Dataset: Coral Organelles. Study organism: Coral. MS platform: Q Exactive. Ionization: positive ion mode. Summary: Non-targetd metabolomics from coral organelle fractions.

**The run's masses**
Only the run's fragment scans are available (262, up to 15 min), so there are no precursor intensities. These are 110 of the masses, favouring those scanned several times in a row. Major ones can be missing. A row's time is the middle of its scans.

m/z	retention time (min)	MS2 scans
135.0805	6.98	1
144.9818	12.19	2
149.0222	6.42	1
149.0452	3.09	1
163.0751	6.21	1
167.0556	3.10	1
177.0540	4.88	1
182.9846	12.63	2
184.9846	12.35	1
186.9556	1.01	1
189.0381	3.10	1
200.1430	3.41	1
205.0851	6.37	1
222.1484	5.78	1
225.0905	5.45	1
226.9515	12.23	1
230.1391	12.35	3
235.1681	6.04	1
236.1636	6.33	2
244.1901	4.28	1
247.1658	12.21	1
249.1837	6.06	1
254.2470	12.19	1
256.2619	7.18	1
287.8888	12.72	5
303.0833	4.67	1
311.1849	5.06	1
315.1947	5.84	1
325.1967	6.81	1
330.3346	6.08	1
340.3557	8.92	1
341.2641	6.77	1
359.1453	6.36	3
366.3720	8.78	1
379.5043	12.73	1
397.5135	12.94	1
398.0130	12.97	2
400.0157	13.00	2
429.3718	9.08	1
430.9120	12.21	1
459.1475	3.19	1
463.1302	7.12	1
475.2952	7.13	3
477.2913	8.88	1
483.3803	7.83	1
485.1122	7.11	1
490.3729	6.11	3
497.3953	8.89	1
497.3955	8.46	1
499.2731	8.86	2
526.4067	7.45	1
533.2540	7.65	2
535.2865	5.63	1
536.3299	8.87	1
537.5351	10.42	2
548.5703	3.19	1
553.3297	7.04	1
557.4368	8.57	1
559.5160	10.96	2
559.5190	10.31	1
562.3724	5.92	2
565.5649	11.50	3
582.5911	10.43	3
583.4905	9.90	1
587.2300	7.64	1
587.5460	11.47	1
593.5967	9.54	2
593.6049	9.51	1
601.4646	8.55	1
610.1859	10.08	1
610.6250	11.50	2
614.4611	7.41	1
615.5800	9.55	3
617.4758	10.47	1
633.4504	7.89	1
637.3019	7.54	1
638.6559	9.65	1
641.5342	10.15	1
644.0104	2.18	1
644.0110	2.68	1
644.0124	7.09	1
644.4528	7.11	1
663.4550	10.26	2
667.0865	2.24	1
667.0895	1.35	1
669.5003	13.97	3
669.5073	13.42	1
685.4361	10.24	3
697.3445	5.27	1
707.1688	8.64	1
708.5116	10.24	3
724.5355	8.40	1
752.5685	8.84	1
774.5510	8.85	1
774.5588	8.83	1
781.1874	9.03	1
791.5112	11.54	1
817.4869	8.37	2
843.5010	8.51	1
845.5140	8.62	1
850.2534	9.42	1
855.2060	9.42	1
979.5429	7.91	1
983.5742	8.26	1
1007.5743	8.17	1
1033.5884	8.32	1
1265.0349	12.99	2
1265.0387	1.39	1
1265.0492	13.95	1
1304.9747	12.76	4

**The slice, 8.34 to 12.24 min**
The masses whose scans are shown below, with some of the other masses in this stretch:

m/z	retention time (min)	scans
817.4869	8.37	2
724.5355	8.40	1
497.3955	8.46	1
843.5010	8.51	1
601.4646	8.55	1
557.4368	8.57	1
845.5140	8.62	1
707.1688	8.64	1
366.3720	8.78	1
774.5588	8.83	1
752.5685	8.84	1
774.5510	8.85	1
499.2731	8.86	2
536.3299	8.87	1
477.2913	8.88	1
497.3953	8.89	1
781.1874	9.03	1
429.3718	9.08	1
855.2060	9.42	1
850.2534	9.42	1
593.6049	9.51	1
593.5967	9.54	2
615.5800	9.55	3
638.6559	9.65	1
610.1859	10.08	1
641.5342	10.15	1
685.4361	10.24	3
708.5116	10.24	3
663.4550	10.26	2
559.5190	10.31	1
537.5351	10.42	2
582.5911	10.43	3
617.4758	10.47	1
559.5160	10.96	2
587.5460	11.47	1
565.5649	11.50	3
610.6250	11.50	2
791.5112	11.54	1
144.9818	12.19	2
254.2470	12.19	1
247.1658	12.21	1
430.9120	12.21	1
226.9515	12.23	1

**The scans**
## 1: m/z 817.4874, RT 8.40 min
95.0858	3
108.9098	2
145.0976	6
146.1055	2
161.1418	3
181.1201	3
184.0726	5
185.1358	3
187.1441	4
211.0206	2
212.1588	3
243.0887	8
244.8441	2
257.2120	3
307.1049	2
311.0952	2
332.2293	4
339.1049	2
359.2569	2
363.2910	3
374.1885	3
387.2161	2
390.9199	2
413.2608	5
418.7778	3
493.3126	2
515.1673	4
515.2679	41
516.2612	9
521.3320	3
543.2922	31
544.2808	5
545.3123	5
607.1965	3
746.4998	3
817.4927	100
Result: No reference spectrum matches. No confident formula. Small ions: 145.0976 C6H13N2O2+, 95.0858 C7H11+.

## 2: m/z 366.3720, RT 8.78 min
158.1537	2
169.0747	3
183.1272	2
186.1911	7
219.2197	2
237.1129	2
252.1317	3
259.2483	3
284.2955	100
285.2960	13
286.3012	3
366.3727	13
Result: [M+H]+ of C24H47NO; a weak lead is N-cyclohexyloctadecanamide, CCCCCCCCCCCCCCCCCC(=O)NC1CCCCC1 or something close to it. Estimated probability 0.65.
Annotated peaks:
- 366.3727 = C24H48NO+ (precursor)
- 284.2955 = C18H38NO+

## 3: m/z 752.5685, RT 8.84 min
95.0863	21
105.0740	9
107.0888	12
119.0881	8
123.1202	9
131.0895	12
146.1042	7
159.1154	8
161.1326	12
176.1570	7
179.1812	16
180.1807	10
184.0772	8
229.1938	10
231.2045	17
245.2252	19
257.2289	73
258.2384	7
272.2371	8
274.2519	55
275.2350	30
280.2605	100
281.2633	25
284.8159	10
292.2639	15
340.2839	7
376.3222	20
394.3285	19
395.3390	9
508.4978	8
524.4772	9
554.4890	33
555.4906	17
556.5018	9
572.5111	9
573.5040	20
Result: Composition C43H78NO9+; not identified further. This scan alone may not settle the call.

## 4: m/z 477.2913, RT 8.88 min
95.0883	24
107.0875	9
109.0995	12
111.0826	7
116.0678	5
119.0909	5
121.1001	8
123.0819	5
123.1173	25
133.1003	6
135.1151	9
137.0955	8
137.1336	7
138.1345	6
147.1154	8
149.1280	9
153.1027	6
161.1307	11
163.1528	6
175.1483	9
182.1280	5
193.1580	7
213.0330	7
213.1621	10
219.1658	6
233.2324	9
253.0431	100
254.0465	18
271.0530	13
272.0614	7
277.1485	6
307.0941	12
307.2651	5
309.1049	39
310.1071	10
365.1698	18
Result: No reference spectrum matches. No confident formula. Small ions: 153.1027 C8H13N2O+, 149.1280 C6H17N2O2+, 123.1173 C9H15+.

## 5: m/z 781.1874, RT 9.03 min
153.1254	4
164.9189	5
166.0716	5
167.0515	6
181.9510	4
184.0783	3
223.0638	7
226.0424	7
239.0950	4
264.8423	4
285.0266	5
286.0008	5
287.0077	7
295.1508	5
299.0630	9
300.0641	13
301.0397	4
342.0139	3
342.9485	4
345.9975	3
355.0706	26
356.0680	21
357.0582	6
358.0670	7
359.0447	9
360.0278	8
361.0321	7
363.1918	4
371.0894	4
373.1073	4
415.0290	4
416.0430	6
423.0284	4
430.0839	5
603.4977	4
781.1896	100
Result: Reads as siloxane background ion. This scan alone may not settle the call. Estimated probability 0.93.

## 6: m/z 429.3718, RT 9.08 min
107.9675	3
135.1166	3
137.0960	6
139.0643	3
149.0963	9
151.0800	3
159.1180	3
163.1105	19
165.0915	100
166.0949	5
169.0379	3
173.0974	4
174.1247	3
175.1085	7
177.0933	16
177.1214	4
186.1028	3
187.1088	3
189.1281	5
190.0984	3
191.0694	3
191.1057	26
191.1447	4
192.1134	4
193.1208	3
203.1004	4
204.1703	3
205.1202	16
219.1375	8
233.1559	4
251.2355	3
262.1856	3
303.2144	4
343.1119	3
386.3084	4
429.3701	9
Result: Composition C29H49O2+; not identified further. This scan alone may not settle the call. Estimated probability 0.97.
Annotated peaks:
- 429.3701 = C29H49O2+ (precursor)
- 219.1375 = C14H19O2+
- 189.1281 = C13H17O+
- 165.0915 = C10H13O2+
- 149.0963 = C10H13O+
- 137.0960 = C9H13O+
Structure candidates for C29H48O2 [M+H]+, most likely first:
- 24% Cc1c(C)c2c(c(C)c1O)C=CC(C)(CCCC(C)CCCC(C)CCCC(C)C)O2
- 4% C=C(C)C(CCC(C)CCCC(C)C)CCC1(C)CCc2c(C)c(O)c(C)c(C)c2O1
- 72% none of these

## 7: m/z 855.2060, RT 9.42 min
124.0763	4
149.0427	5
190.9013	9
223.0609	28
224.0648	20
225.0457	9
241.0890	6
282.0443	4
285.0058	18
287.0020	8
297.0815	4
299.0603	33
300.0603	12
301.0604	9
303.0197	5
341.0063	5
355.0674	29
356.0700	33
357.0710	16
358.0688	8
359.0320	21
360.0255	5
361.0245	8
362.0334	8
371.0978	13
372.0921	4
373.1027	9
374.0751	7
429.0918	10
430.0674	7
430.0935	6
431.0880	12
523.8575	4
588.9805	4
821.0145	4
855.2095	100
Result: Reads as siloxane background ion. Estimated probability 0.95.

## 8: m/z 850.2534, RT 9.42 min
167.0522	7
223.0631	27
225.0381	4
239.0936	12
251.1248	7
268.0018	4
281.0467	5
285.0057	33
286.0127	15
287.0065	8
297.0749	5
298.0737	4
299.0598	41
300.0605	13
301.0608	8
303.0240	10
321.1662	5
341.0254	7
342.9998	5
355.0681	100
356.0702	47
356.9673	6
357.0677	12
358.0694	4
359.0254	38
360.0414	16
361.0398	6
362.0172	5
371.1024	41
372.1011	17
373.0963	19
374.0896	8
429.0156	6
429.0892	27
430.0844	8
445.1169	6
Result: Reads as siloxane background ion. Estimated probability 0.95.

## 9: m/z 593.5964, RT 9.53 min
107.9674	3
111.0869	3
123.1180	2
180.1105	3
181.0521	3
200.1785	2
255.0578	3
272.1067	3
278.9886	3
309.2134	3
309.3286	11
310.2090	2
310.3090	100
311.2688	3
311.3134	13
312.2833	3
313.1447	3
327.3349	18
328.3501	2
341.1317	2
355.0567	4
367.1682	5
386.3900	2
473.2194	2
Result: Ion formula probably C38H77N2O2+. This scan alone may not settle the call.

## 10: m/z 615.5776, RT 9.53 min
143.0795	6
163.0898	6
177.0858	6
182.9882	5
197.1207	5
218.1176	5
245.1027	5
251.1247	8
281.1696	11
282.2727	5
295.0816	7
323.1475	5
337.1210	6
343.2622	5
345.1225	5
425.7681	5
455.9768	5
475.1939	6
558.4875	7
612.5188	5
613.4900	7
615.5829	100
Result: Ion formula probably C38H76N2NaO2+. Another ion of the same compound would help confirm this.

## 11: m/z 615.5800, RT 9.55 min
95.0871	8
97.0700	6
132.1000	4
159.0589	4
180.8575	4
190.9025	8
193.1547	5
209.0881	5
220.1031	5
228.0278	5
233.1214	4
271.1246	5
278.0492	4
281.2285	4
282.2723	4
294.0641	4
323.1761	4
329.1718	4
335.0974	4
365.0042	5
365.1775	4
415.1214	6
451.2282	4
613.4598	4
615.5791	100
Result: Composition C38H76N2NaO2+; not identified further. Another ion of the same compound would help confirm this.

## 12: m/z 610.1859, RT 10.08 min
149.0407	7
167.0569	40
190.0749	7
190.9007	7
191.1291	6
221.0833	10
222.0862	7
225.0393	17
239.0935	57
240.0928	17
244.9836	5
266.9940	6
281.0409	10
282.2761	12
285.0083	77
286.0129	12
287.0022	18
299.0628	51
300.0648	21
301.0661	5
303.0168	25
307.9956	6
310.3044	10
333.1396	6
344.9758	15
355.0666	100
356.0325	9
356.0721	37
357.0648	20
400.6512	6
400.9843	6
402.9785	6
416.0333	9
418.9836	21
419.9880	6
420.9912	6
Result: Reads as siloxane background ion. This scan alone may not settle the call. Estimated probability 0.93.

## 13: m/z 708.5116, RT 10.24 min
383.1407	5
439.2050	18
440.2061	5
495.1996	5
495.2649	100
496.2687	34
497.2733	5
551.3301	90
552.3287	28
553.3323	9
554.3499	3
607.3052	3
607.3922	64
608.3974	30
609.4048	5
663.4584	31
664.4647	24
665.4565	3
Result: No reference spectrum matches. Ranked ion formulas (unconfirmed): C44H71NO4P+, score 0.14.

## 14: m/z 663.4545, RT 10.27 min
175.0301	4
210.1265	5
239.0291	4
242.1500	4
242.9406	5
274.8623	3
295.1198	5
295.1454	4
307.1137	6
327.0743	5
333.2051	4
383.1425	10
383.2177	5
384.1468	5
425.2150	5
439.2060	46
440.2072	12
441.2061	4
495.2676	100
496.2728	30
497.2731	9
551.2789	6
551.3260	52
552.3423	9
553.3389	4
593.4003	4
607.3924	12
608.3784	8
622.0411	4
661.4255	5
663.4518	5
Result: Ion formula probably C42H64O4P+. This scan alone may not settle the call.

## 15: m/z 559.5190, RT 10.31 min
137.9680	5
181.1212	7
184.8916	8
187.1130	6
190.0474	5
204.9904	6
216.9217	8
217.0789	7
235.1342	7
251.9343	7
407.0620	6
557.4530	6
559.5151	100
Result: Ion formula probably C34H68N2NaO2+. Another ion of the same compound would help confirm this.

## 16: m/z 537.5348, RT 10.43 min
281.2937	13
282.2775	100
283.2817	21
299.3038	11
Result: Composition C34H69N2O2+; not identified further. This scan alone may not settle the call.

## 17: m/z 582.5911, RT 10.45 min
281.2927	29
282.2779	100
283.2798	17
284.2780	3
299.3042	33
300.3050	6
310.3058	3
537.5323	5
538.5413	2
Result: Ion formula probably C36H76N3O2+. This scan alone may not settle the call.

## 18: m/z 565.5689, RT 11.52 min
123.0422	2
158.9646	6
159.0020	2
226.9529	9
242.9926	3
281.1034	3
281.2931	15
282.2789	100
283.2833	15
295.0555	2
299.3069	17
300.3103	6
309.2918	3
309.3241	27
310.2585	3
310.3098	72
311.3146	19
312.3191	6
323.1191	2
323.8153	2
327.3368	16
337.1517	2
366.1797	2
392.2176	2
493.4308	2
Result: [M+H]+ of C36H72N2O2; probably N-[2-(hexadecanoylamino)ethyl]octadecanamide, CCCCCCCCCCCCCCCCCC(=O)NCCNC(=O)CCCCCCCCCCCCCCC or a near isomer. This scan alone may not settle the call. Estimated probability 0.74.
Annotated peaks:
- 327.3368 = C20H43N2O+
- 310.3098 = C20H40NO+
- 299.3069 = C18H39N2O+
- 282.2789 = C18H36NO+

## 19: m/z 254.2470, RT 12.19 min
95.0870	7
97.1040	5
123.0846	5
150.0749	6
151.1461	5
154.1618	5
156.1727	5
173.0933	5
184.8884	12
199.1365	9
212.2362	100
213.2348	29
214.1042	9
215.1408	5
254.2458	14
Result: Ion formula probably C16H32NO+. This scan alone may not settle the call.

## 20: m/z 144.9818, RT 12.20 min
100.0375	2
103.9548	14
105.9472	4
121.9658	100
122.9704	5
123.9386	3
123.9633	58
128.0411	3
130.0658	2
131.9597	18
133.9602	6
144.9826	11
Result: Reads as inorganic or metal-containing ion. Estimated probability 0.80.

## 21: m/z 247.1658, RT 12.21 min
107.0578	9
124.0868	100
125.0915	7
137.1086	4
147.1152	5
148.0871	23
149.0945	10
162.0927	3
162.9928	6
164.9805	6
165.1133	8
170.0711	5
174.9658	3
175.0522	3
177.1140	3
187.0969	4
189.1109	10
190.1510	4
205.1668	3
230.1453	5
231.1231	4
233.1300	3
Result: Ion formula probably C12H19N6+. This scan alone may not settle the call. Estimated probability 0.82.
Annotated peaks:
- 165.1133 = C8H13N4+
- 149.0945 = C8H11N3+•
- 148.0871 = C8H10N3+
- 124.0868 = C6H10N3+

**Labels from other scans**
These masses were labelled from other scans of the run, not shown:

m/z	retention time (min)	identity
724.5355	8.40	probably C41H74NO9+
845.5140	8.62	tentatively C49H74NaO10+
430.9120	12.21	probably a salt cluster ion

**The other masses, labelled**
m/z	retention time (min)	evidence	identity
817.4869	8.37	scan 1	unassigned
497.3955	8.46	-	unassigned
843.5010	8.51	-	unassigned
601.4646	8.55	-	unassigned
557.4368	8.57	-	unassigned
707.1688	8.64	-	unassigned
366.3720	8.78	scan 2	tentatively N-cyclohexyloctadecanamide or an isomer, C24H47NO [M+H]+, usually a lab contaminant
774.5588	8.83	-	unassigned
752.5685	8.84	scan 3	probably C43H78NO9+
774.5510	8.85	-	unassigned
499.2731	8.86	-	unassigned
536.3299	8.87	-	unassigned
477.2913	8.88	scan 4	unassigned
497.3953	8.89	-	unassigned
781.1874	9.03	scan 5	probably a siloxane background ion
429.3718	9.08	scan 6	probably C29H49O2+
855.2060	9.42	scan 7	probably a siloxane background ion
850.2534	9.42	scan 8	probably a siloxane background ion
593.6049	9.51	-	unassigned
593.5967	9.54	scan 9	tentatively C38H77N2O2+
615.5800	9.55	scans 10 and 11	tentatively C38H76N2NaO2+
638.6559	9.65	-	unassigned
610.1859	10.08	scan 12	probably a siloxane background ion
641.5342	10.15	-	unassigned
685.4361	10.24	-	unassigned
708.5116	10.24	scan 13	unassigned
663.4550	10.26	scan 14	tentatively C42H64O4P+
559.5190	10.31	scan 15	tentatively C34H68N2NaO2+
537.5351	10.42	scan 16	probably C34H69N2O2+
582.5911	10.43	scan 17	tentatively C36H76N3O2+
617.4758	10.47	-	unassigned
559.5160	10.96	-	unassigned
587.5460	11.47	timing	probably [M+Na]+ of the molecule that gives 565.5649 (likely N-[2-(hexadecanoylamino)ethyl]octadecanamide or an isomer), usually a lab contaminant
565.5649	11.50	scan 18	likely N-[2-(hexadecanoylamino)ethyl]octadecanamide or an isomer, C36H72N2O2 [M+H]+, usually a lab contaminant
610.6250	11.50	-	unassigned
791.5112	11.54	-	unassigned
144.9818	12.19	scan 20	probably an inorganic or metal-containing ion
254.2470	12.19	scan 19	tentatively C16H32NO+
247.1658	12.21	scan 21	tentatively C12H19N6+
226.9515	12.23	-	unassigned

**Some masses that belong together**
- At 11.50 min, 2 masses probably come from one molecule, likely N-[2-(hexadecanoylamino)ethyl]octadecanamide or an isomer (C36H72N2O2), usually a lab contaminant: 565.5649 [M+H]+ and 587.5460 [M+Na]+.